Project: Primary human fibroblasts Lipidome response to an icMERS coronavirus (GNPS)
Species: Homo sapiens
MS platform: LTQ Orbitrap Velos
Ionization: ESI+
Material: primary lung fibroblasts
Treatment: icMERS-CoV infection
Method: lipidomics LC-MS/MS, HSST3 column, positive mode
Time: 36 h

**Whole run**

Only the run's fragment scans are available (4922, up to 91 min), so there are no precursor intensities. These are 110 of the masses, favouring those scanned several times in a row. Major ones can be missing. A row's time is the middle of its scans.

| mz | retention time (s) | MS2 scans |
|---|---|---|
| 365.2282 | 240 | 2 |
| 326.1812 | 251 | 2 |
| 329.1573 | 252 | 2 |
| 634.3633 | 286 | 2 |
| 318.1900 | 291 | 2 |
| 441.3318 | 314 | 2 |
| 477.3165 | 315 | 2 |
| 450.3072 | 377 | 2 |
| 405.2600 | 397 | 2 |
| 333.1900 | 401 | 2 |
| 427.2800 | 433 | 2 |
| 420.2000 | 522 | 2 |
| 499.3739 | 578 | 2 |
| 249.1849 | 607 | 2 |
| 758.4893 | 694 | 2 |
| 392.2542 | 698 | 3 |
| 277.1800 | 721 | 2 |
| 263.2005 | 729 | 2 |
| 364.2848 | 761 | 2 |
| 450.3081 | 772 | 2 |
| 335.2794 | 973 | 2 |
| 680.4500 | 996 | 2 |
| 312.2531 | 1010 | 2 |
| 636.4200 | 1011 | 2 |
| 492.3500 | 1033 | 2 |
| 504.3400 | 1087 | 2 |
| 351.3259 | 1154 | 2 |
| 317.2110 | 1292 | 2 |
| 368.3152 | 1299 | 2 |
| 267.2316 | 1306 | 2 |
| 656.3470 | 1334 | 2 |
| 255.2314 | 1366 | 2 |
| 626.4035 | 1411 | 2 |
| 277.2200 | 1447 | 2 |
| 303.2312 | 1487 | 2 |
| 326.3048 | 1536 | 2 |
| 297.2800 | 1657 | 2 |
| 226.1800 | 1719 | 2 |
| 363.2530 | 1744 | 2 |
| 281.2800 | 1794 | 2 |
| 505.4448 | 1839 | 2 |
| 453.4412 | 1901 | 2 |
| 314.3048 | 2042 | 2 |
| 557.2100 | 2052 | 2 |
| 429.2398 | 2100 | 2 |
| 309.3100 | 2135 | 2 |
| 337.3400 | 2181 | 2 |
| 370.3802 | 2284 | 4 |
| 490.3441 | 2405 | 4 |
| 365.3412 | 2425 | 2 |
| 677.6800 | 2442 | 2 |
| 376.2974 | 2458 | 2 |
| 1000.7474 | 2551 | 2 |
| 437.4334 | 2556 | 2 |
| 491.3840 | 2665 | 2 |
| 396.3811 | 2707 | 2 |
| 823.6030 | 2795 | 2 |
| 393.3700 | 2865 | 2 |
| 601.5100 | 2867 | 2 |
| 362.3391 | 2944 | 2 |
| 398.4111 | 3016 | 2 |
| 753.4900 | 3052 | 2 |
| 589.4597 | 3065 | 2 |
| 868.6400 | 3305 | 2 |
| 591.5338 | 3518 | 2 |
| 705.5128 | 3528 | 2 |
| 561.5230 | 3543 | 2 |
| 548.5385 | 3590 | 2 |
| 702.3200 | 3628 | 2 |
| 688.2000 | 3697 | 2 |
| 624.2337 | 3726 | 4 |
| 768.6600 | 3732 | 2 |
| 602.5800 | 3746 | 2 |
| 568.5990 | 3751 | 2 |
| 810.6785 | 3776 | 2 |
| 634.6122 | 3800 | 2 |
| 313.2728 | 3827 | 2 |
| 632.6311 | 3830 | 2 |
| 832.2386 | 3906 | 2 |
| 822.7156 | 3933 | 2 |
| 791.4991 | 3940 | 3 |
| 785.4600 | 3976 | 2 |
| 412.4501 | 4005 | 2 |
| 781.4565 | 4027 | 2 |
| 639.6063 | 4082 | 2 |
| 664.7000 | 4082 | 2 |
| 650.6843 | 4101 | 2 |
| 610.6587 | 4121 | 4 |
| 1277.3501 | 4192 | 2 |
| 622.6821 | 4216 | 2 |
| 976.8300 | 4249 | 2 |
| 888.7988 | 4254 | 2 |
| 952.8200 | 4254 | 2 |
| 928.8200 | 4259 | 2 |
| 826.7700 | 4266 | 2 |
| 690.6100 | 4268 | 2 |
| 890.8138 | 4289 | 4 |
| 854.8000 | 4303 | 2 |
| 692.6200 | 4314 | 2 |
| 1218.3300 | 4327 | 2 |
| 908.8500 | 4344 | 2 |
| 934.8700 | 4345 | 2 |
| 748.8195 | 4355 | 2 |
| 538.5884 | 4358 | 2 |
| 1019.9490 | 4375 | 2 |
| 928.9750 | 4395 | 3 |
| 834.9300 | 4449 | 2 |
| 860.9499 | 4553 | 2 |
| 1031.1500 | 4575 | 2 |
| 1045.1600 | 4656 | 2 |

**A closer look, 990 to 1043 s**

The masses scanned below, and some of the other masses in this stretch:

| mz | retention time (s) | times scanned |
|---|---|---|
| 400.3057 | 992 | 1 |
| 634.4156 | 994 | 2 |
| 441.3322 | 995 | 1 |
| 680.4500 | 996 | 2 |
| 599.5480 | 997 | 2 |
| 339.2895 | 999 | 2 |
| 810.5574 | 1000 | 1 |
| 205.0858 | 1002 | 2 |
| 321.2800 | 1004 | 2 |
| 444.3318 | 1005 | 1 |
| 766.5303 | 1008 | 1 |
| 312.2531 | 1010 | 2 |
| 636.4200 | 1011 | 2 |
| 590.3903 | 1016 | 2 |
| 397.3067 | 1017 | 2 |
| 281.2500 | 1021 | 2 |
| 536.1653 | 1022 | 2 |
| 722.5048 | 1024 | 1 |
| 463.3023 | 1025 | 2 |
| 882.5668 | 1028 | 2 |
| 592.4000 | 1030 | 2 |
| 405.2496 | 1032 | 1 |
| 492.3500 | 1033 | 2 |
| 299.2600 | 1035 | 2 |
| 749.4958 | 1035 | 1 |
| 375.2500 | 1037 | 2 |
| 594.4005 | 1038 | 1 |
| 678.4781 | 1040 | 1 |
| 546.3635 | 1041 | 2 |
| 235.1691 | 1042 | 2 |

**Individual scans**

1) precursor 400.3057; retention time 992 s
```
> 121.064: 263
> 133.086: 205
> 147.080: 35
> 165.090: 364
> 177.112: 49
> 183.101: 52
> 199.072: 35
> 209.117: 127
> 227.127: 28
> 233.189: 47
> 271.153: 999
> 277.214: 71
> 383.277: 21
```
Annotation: [M+NH4]+ of C22H38O5; a weak lead is Triton X-45(n=4), CC(C)(C)CC(C)(C)c1ccc(OCCOCCOCCOCCO)cc1 or something close to it. Estimated probability 0.52.
Chance of each structure for C22H38O5 [M+NH4]+: Triton X-45(n=4), CC(C)(C)CC(C)(C)c1ccc(OCCOCCOCCOCCO)cc1, p=43%; CCCCCC(C)(C)c1ccc(OCCOCCOCCOCCO)cc1, p=4%; not listed, p=53%
Peaks: 271.153: C14H23O5+; 209.117: C12H17O3+; 183.101: C10H15O3+; 165.090: C10H13O2+; 121.064: C8H9O+

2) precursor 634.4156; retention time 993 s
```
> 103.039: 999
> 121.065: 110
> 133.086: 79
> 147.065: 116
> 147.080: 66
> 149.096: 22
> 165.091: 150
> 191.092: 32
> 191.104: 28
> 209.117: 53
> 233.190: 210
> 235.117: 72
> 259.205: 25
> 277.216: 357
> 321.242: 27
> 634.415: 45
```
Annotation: C32H60NO11+; most likely C32H56O11 as [M+NH4]+. No structure assigned. Estimated probability 0.92.
Chance of each structure for C32H56O11 [M+NH4]+: CC(C)(C)CC(C)(C)c1ccc(OCCOCCOCCOCCOCCOCCOCCOCCOCC(=O)O)cc1 (in silico), p=16%; CCCCCCCCc1ccc(OCCOCCOCCOCCOCCOCCOCCOCCOCC(=O)O)cc1, p=7%; CCCCCCCCc1ccccc1OCCOCCOCCOCCOCCOCCOCCOCCOCC(=O)O, p=4%; not listed, p=73%
Peaks: 634.415: precursor; 277.216: C18H29O2+; 235.117: C10H19O6+; 233.190: C16H25O+; 209.117: C12H17O3+; 165.091: C10H13O2+; 147.080: C10H11O+; 147.065: C6H11O4+; 133.086: C6H13O3+; 121.065: C8H9O+; 103.039: C4H7O3+

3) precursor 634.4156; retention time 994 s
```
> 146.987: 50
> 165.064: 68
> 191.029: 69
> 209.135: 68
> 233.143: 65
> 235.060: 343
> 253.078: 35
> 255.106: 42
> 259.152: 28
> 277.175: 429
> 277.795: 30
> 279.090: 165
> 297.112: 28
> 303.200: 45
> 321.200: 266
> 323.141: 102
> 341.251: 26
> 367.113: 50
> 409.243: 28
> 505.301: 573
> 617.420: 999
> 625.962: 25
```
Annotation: The ion is C32H60NO11+. This scan alone may not settle the call. Much of the strong signal is not assigned to this ion.

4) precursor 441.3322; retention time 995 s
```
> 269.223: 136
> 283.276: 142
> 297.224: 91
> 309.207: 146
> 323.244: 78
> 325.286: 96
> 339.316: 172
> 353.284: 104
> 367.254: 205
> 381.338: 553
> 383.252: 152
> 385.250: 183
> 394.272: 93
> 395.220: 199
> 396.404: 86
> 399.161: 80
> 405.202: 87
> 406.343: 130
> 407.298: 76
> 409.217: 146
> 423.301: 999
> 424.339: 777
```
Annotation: The ion is C24H45N2O5+. This ion alone may not settle the call.

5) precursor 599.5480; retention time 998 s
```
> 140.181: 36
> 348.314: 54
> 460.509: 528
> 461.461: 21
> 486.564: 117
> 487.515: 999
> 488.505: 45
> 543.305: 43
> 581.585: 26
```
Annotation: Reads as inorganic or metal-containing ion. Estimated probability 0.80.

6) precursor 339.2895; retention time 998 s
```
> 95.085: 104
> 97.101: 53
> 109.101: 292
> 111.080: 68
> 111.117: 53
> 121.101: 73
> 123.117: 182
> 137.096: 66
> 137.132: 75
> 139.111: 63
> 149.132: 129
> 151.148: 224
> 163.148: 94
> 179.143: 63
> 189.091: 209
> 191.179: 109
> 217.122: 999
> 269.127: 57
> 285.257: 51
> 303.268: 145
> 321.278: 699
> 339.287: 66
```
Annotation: The ion is C21H39O3+. Estimated probability 0.99.
Peaks: 339.287: precursor; 321.278: C21H37O2+ loss of H2O; 303.268: C21H35O+ loss of 2 H2O; 285.257: C21H33+ loss of 3 H2O; 191.179: C14H23+; 179.143: C12H19O+; 163.148: C12H19+; 151.148: C11H19+; 149.132: C11H17+; 139.111: C9H15O+; 137.132: C10H17+; 137.096: C9H13O+; 123.117: C9H15+; 121.101: C9H13+; 111.117: C8H15+; 111.080: C7H11O+; 109.101: C8H13+; 97.101: C7H13+; 95.085: C7H11+

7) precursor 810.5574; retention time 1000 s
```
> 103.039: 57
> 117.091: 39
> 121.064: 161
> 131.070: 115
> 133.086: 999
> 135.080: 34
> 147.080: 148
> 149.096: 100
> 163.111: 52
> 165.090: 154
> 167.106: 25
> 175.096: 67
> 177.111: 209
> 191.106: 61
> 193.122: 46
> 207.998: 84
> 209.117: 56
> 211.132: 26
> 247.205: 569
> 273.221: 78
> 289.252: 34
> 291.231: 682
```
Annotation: [M+NH4]+ of C41H76O14; a weak lead is CCCCCCCCCc1ccc(OCCOCCOCCOCCOCCOCCOCCOCCOCCOCCOCCOCCOCCO)cc1 or something close to it. Estimated probability 0.53.
Chance of each structure for C41H76O14 [M+NH4]+: CCCCCCCCCc1ccc(OCCOCCOCCOCCOCCOCCOCCOCCOCCOCCOCCOCCOCCO)cc1, p=22%; CCC(C)CCC(CC)c1ccc(OCCOCCOCCOCCOCCOCCOCCOCCOCCOCCOCCOCCOCCO)cc1, p=6%; CCCCCCC(C)(C)c1ccc(OCCOCCOCCOCCOCCOCCOCCOCCOCCOCCOCCOCCOCCO)cc1, p=5%; CCCCCC(C)(CC)c1ccc(OCCOCCOCCOCCOCCOCCOCCOCCOCCOCCOCCOCCOCCO)cc1, p=4%; not listed, p=63%
Peaks: 291.231: C19H31O2+; 273.221: C19H29O+; 247.205: C17H27O+; 209.117: C12H17O3+; 193.122: C12H17O2+; 191.106: C12H15O2+; 177.111: C8H17O4+; 175.096: C8H15O4+; 165.090: C10H13O2+; 163.111: C11H15O+; 149.096: C10H13O+; 147.080: C10H11O+; 133.086: C6H13O3+; 131.070: C6H11O3+; 121.064: C8H9O+; 103.039: C4H7O3+

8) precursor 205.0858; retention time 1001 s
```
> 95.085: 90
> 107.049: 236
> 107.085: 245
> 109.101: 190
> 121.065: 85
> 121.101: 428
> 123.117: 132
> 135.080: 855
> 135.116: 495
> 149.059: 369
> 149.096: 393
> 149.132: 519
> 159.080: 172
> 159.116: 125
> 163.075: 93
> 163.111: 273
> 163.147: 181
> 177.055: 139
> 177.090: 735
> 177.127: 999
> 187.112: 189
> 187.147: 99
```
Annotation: The ion is C12H13O3+. Estimated probability 0.94.
Peaks: 177.090: C11H13O2+ loss of CO; 177.055: C10H9O3+ loss of C2H4; 163.075: C10H11O2+ loss of C2H2O; 159.080: C11H11O+ loss of CH2O2; 149.096: C10H13O+ loss of C2O2; 149.059: C9H9O2+ loss of C3H4O; 135.080: C9H11O+ loss of C3H2O2; 121.101: C9H13+ loss of C3O3; 121.065: C8H9O+ loss of C4H4O2; 107.085: C8H11+ loss of C4H2O3; 107.049: C7H7O+ loss of C5H6O2

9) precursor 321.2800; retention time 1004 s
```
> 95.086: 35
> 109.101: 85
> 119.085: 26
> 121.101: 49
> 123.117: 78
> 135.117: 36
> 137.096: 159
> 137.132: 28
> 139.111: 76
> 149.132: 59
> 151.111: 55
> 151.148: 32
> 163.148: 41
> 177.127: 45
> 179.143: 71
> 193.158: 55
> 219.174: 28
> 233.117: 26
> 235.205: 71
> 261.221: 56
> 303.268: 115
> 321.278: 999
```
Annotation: C21H37O2+; most likely C21H36O2 as [M+H]+. No structure assigned. Estimated probability 0.76.
Peaks: 321.278: precursor; 303.268: C21H35O+ loss of H2O; 261.221: C18H29O+ loss of C3H8O; 235.205: C16H27O+ loss of C5H10O; 219.174: C15H23O+; 193.158: C13H21O+; 179.143: C12H19O+; 177.127: C12H17O+; 163.148: C12H19+; 151.148: C11H19+; 151.111: C10H15O+; 149.132: C11H17+; 139.111: C9H15O+; 137.132: C10H17+; 137.096: C9H13O+; 135.117: C10H15+; 123.117: C9H15+; 121.101: C9H13+; 119.085: C9H11+; 109.101: C8H13+; 95.086: C7H11+

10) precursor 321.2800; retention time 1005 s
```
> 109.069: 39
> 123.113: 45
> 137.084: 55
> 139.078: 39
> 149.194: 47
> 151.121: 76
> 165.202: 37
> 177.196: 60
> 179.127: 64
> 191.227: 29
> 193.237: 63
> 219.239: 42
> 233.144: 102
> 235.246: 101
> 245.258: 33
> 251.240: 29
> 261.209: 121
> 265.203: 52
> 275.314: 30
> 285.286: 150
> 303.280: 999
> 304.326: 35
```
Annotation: The ion is C21H37O2+. This scan alone may not settle the call. Much of the strong signal is not assigned to this ion.

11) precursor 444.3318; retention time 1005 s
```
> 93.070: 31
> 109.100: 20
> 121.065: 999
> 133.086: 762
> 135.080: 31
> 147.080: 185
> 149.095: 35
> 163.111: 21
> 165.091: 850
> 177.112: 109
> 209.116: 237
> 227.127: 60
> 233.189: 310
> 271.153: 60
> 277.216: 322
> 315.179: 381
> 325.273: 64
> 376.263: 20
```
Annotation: [M+NH4]+ of C24H42O6; a weak lead is CC(C)(C)CC(C)(C)c1ccc(OCCOCCOCCOCCOCCO)cc1 or something close to it. Estimated probability 0.53.
Chance of each structure for C24H42O6 [M+NH4]+: CC(C)(C)CC(C)(C)c1ccc(OCCOCCOCCOCCOCCO)cc1, p=41%; CCCCCC(C)(C)c1ccc(OCCOCCOCCOCCOCCO)cc1, p=4%; not listed, p=55%
Peaks: 325.273: C20H37O3+; 315.179: C16H27O6+; 271.153: C14H23O5+; 233.189: C16H25O+; 227.127: C12H19O4+; 209.116: C12H17O3+; 165.091: C10H13O2+; 147.080: C10H11O+; 121.065: C8H9O+

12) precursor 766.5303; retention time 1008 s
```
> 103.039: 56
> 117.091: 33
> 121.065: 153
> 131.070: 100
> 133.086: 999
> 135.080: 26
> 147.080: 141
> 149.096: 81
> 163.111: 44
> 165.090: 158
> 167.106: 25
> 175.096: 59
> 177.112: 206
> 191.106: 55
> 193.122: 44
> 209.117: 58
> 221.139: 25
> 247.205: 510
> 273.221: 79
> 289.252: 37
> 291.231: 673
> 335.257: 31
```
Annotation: [M+NH4]+ of C39H72O13; a weak lead is CCCCCCCCCc1ccc(OCCOCCOCCOCCOCCOCCOCCOCCOCCOCCOCCOCCO)cc1 or something close to it. Estimated probability 0.53. Class: Phenol ethers.
Chance of each structure for C39H72O13 [M+NH4]+: CCCCCCCCCc1ccc(OCCOCCOCCOCCOCCOCCOCCOCCOCCOCCOCCOCCO)cc1, p=20%; CCC(C)CCC(CC)c1ccc(OCCOCCOCCOCCOCCOCCOCCOCCOCCOCCOCCOCCO)cc1, p=4%; CCCCCCC(C)(C)c1ccc(OCCOCCOCCOCCOCCOCCOCCOCCOCCOCCOCCOCCO)cc1, p=3%; not listed, p=73%
Peaks: 291.231: C19H31O2+; 273.221: C19H29O+; 247.205: C17H27O+; 209.117: C12H17O3+; 193.122: C12H17O2+; 191.106: C12H15O2+; 177.112: C8H17O4+; 175.096: C8H15O4+; 165.090: C10H13O2+; 163.111: C11H15O+; 149.096: C10H13O+; 147.080: C10H11O+; 133.086: C6H13O3+; 131.070: C6H11O3+; 121.065: C8H9O+; 103.039: C4H7O3+

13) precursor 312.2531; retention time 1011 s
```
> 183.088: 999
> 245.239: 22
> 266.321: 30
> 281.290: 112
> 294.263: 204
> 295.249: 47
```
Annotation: Formula candidates: C18H34NO3+, score 0.38.

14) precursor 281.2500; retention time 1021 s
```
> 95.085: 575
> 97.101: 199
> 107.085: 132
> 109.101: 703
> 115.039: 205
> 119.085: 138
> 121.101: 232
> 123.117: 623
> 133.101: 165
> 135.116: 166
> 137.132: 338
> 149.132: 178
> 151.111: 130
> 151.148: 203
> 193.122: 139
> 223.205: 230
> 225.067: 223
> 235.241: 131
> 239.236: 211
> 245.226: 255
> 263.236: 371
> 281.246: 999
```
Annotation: Unknown.

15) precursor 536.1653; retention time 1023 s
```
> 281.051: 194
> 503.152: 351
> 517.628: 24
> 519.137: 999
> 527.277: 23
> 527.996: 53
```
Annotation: Reads as siloxane background ion. This scan alone may not settle the call. Estimated probability 0.93.

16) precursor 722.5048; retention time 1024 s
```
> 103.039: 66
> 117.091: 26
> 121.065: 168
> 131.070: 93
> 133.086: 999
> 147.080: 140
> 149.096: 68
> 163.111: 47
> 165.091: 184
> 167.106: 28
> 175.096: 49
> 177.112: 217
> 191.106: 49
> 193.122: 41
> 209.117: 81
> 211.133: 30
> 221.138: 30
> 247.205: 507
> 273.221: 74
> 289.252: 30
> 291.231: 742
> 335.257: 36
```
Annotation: [M+NH4]+ of C37H68O12; a weak lead is CCCCCCCCCc1ccc(OCCOCCOCCOCCOCCOCCOCCOCCOCCOCCOCCO)cc1 or something close to it. Estimated probability 0.53. Class: Phenol ethers.
Chance of each structure for C37H68O12 [M+NH4]+: CCCCCCCCCc1ccc(OCCOCCOCCOCCOCCOCCOCCOCCOCCOCCOCCO)cc1, p=22%; CCCCCCC(C)(C)c1ccc(OCCOCCOCCOCCOCCOCCOCCOCCOCCOCCOCCO)cc1, p=5%; CCC(C)CCC(CC)c1ccc(OCCOCCOCCOCCOCCOCCOCCOCCOCCOCCOCCO)cc1, p=5%; CCCCCC(C)(CC)c1ccc(OCCOCCOCCOCCOCCOCCOCCOCCOCCOCCOCCO)cc1, p=4%; not listed, p=64%
Peaks: 291.231: C19H31O2+; 273.221: C19H29O+; 247.205: C17H27O+; 209.117: C12H17O3+; 193.122: C12H17O2+; 191.106: C12H15O2+; 177.112: C8H17O4+; 175.096: C8H15O4+; 165.091: C10H13O2+; 163.111: C11H15O+; 149.096: C10H13O+; 147.080: C10H11O+; 133.086: C6H13O3+; 131.070: C6H11O3+; 121.065: C8H9O+; 103.039: C4H7O3+

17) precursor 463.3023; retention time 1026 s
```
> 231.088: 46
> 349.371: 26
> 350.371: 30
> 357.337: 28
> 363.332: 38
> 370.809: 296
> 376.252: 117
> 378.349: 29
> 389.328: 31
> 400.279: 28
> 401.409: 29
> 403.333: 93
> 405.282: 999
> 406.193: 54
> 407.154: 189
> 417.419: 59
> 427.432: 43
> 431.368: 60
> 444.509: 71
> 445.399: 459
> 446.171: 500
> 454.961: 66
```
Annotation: The ion is C25H44NaO6+. This ion alone may not settle the call. Much of the strong signal is not assigned to this ion.

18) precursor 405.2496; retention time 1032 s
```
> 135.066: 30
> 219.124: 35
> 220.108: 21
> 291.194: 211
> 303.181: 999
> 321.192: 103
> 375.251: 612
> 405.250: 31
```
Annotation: Formula candidates: C21H33N4O4+, score 0.08.

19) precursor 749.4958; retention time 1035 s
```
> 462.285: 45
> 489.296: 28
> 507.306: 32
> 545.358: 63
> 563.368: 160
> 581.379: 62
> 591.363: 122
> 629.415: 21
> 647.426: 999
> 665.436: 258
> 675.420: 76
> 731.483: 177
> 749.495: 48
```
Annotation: Precursor loses H2O to 731.483. Formula candidates: C39H74O11P+, score 0.62; C41H69N2O10+, score 0.11. The first would be C39H73O11P as [M+H]+. Under C39H74O11P+: fragments: 731.483 C39H72O10P+, 675.420 C35H64O10P+, 665.436 C34H66O10P+, 647.426 C34H64O9P+, 591.363 C30H56O9P+, 581.379 C29H58O9P+, 563.368 C29H56O8P+, 545.358 C29H54O7P+.

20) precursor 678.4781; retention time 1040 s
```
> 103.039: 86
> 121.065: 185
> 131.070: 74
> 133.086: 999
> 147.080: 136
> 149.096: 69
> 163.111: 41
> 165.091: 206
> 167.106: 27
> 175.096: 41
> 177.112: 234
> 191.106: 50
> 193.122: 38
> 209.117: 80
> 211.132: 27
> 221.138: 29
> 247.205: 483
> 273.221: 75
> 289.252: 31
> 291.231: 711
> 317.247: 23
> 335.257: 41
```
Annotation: [M+NH4]+ of C35H64O11; a weak lead is CCCCCCCCCc1ccc(OCCOCCOCCOCCOCCOCCOCCOCCOCCOCCO)cc1 or something close to it. Estimated probability 0.53.
Chance of each structure for C35H64O11 [M+NH4]+: CCCCCCCCCc1ccc(OCCOCCOCCOCCOCCOCCOCCOCCOCCOCCO)cc1, p=18%; CC(C)CC(C)CC(C)c1ccc(OCCOCCOCCOCCOCCOCCOCCOCCOCCOCCO)cc1, p=6%; CCC(C)CCC(CC)c1ccc(OCCOCCOCCOCCOCCOCCOCCOCCOCCOCCO)cc1, p=6%; CCCCCCC(C)(C)c1ccc(OCCOCCOCCOCCOCCOCCOCCOCCOCCOCCO)cc1, p=4%; CC(C)CCCCCCc1ccc(OCCOCCOCCOCCOCCOCCOCCOCCOCCOCCO)cc1, p=3%; not listed, p=63%
Peaks: 335.257: C21H35O3+; 291.231: C19H31O2+; 273.221: C19H29O+; 247.205: C17H27O+; 209.117: C12H17O3+; 191.106: C12H15O2+; 177.112: C8H17O4+; 175.096: C8H15O4+; 165.091: C10H13O2+; 163.111: C11H15O+; 149.096: C10H13O+; 147.080: C10H11O+; 133.086: C6H13O3+; 131.070: C6H11O3+; 121.065: C8H9O+; 103.039: C4H7O3+

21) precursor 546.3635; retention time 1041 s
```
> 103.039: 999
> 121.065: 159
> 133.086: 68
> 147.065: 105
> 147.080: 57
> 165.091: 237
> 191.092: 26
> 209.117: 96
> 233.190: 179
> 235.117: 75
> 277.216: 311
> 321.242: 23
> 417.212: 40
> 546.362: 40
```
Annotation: C28H52NO9+; most likely C28H48O9 as [M+NH4]+. No structure assigned. Estimated probability 0.99.
Chance of each structure for C28H48O9 [M+NH4]+: CC(C)(C)CC(C)(C)c1ccc(OCCOCCOCCOCCOCCOCCOCC(=O)O)cc1 (in silico), p=21%; not listed, p=79%
Peaks: 546.362: precursor; 277.216: C18H29O2+; 235.117: C10H19O6+; 233.190: C16H25O+; 209.117: C12H17O3+; 165.091: C10H13O2+; 147.080: C10H11O+; 147.065: C6H11O4+; 133.086: C6H13O3+; 121.065: C8H9O+; 103.039: C4H7O3+

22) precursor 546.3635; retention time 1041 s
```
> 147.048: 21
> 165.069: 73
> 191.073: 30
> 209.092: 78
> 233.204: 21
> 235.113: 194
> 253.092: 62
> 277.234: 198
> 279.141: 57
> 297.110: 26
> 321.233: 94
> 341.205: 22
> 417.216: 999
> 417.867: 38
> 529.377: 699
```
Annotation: The ion is C28H52NO9+. This scan alone may not settle the call. Much of the strong signal is not assigned to this ion.

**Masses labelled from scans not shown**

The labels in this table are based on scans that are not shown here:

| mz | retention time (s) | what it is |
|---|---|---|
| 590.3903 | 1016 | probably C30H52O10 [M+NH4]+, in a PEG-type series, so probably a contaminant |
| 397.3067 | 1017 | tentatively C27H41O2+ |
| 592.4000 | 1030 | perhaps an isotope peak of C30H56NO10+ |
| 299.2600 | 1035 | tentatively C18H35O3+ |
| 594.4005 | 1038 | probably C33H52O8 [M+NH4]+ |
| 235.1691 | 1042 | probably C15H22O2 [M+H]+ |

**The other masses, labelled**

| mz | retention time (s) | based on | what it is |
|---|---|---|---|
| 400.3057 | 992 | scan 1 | tentatively Triton X-45(n=4) or an isomer, C22H38O5 [M+NH4]+, usually a lab contaminant |
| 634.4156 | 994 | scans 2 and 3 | probably C32H56O11 [M+NH4]+, in a PEG-type series, so probably a contaminant |
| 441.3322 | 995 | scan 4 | probably C24H45N2O5+ |
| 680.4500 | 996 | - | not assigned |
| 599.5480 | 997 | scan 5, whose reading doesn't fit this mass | not assigned |
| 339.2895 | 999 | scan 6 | C21H39O3+ |
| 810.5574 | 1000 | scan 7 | tentatively CCCCCCCCCc1ccc(OCCOCCOCCOCCOCCOCCOCCOCCOCCOCCOCCOCCOCCO)cc1 or an isomer, C41H76O14 [M+NH4]+, usually a lab contaminant |
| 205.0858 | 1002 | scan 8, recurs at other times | C12H13O3+ (perhaps background, or a peak's tail) |
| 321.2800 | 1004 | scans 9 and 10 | probably C21H36O2 [M+H]+ |
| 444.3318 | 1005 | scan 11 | tentatively CC(C)(C)CC(C)(C)c1ccc(OCCOCCOCCOCCOCCO)cc1 or an isomer, C24H42O6 [M+NH4]+, usually a lab contaminant |
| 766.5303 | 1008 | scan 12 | tentatively CCCCCCCCCc1ccc(OCCOCCOCCOCCOCCOCCOCCOCCOCCOCCOCCOCCO)cc1 or an isomer, C39H72O13 [M+NH4]+, usually a lab contaminant |
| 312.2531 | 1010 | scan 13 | not assigned |
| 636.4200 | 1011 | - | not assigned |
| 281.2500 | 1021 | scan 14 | not assigned |
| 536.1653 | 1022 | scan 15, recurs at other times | probably a siloxane background ion (perhaps background, or a peak's tail) |
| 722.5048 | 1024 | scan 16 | tentatively CCCCCCCCCc1ccc(OCCOCCOCCOCCOCCOCCOCCOCCOCCOCCOCCO)cc1 or an isomer, C37H68O12 [M+NH4]+, usually a lab contaminant |
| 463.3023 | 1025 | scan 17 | probably C25H44NaO6+ (the spectrum may be mixed) |
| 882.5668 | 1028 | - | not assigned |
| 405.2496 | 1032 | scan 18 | not assigned |
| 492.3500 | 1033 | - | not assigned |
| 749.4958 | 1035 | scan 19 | not assigned |
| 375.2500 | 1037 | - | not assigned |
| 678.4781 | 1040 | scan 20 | tentatively CCCCCCCCCc1ccc(OCCOCCOCCOCCOCCOCCOCCOCCOCCOCCO)cc1 or an isomer, C35H64O11 [M+NH4]+, usually a lab contaminant |
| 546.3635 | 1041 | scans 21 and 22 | probably C28H48O9 [M+NH4]+, in a PEG-type series, so probably a contaminant |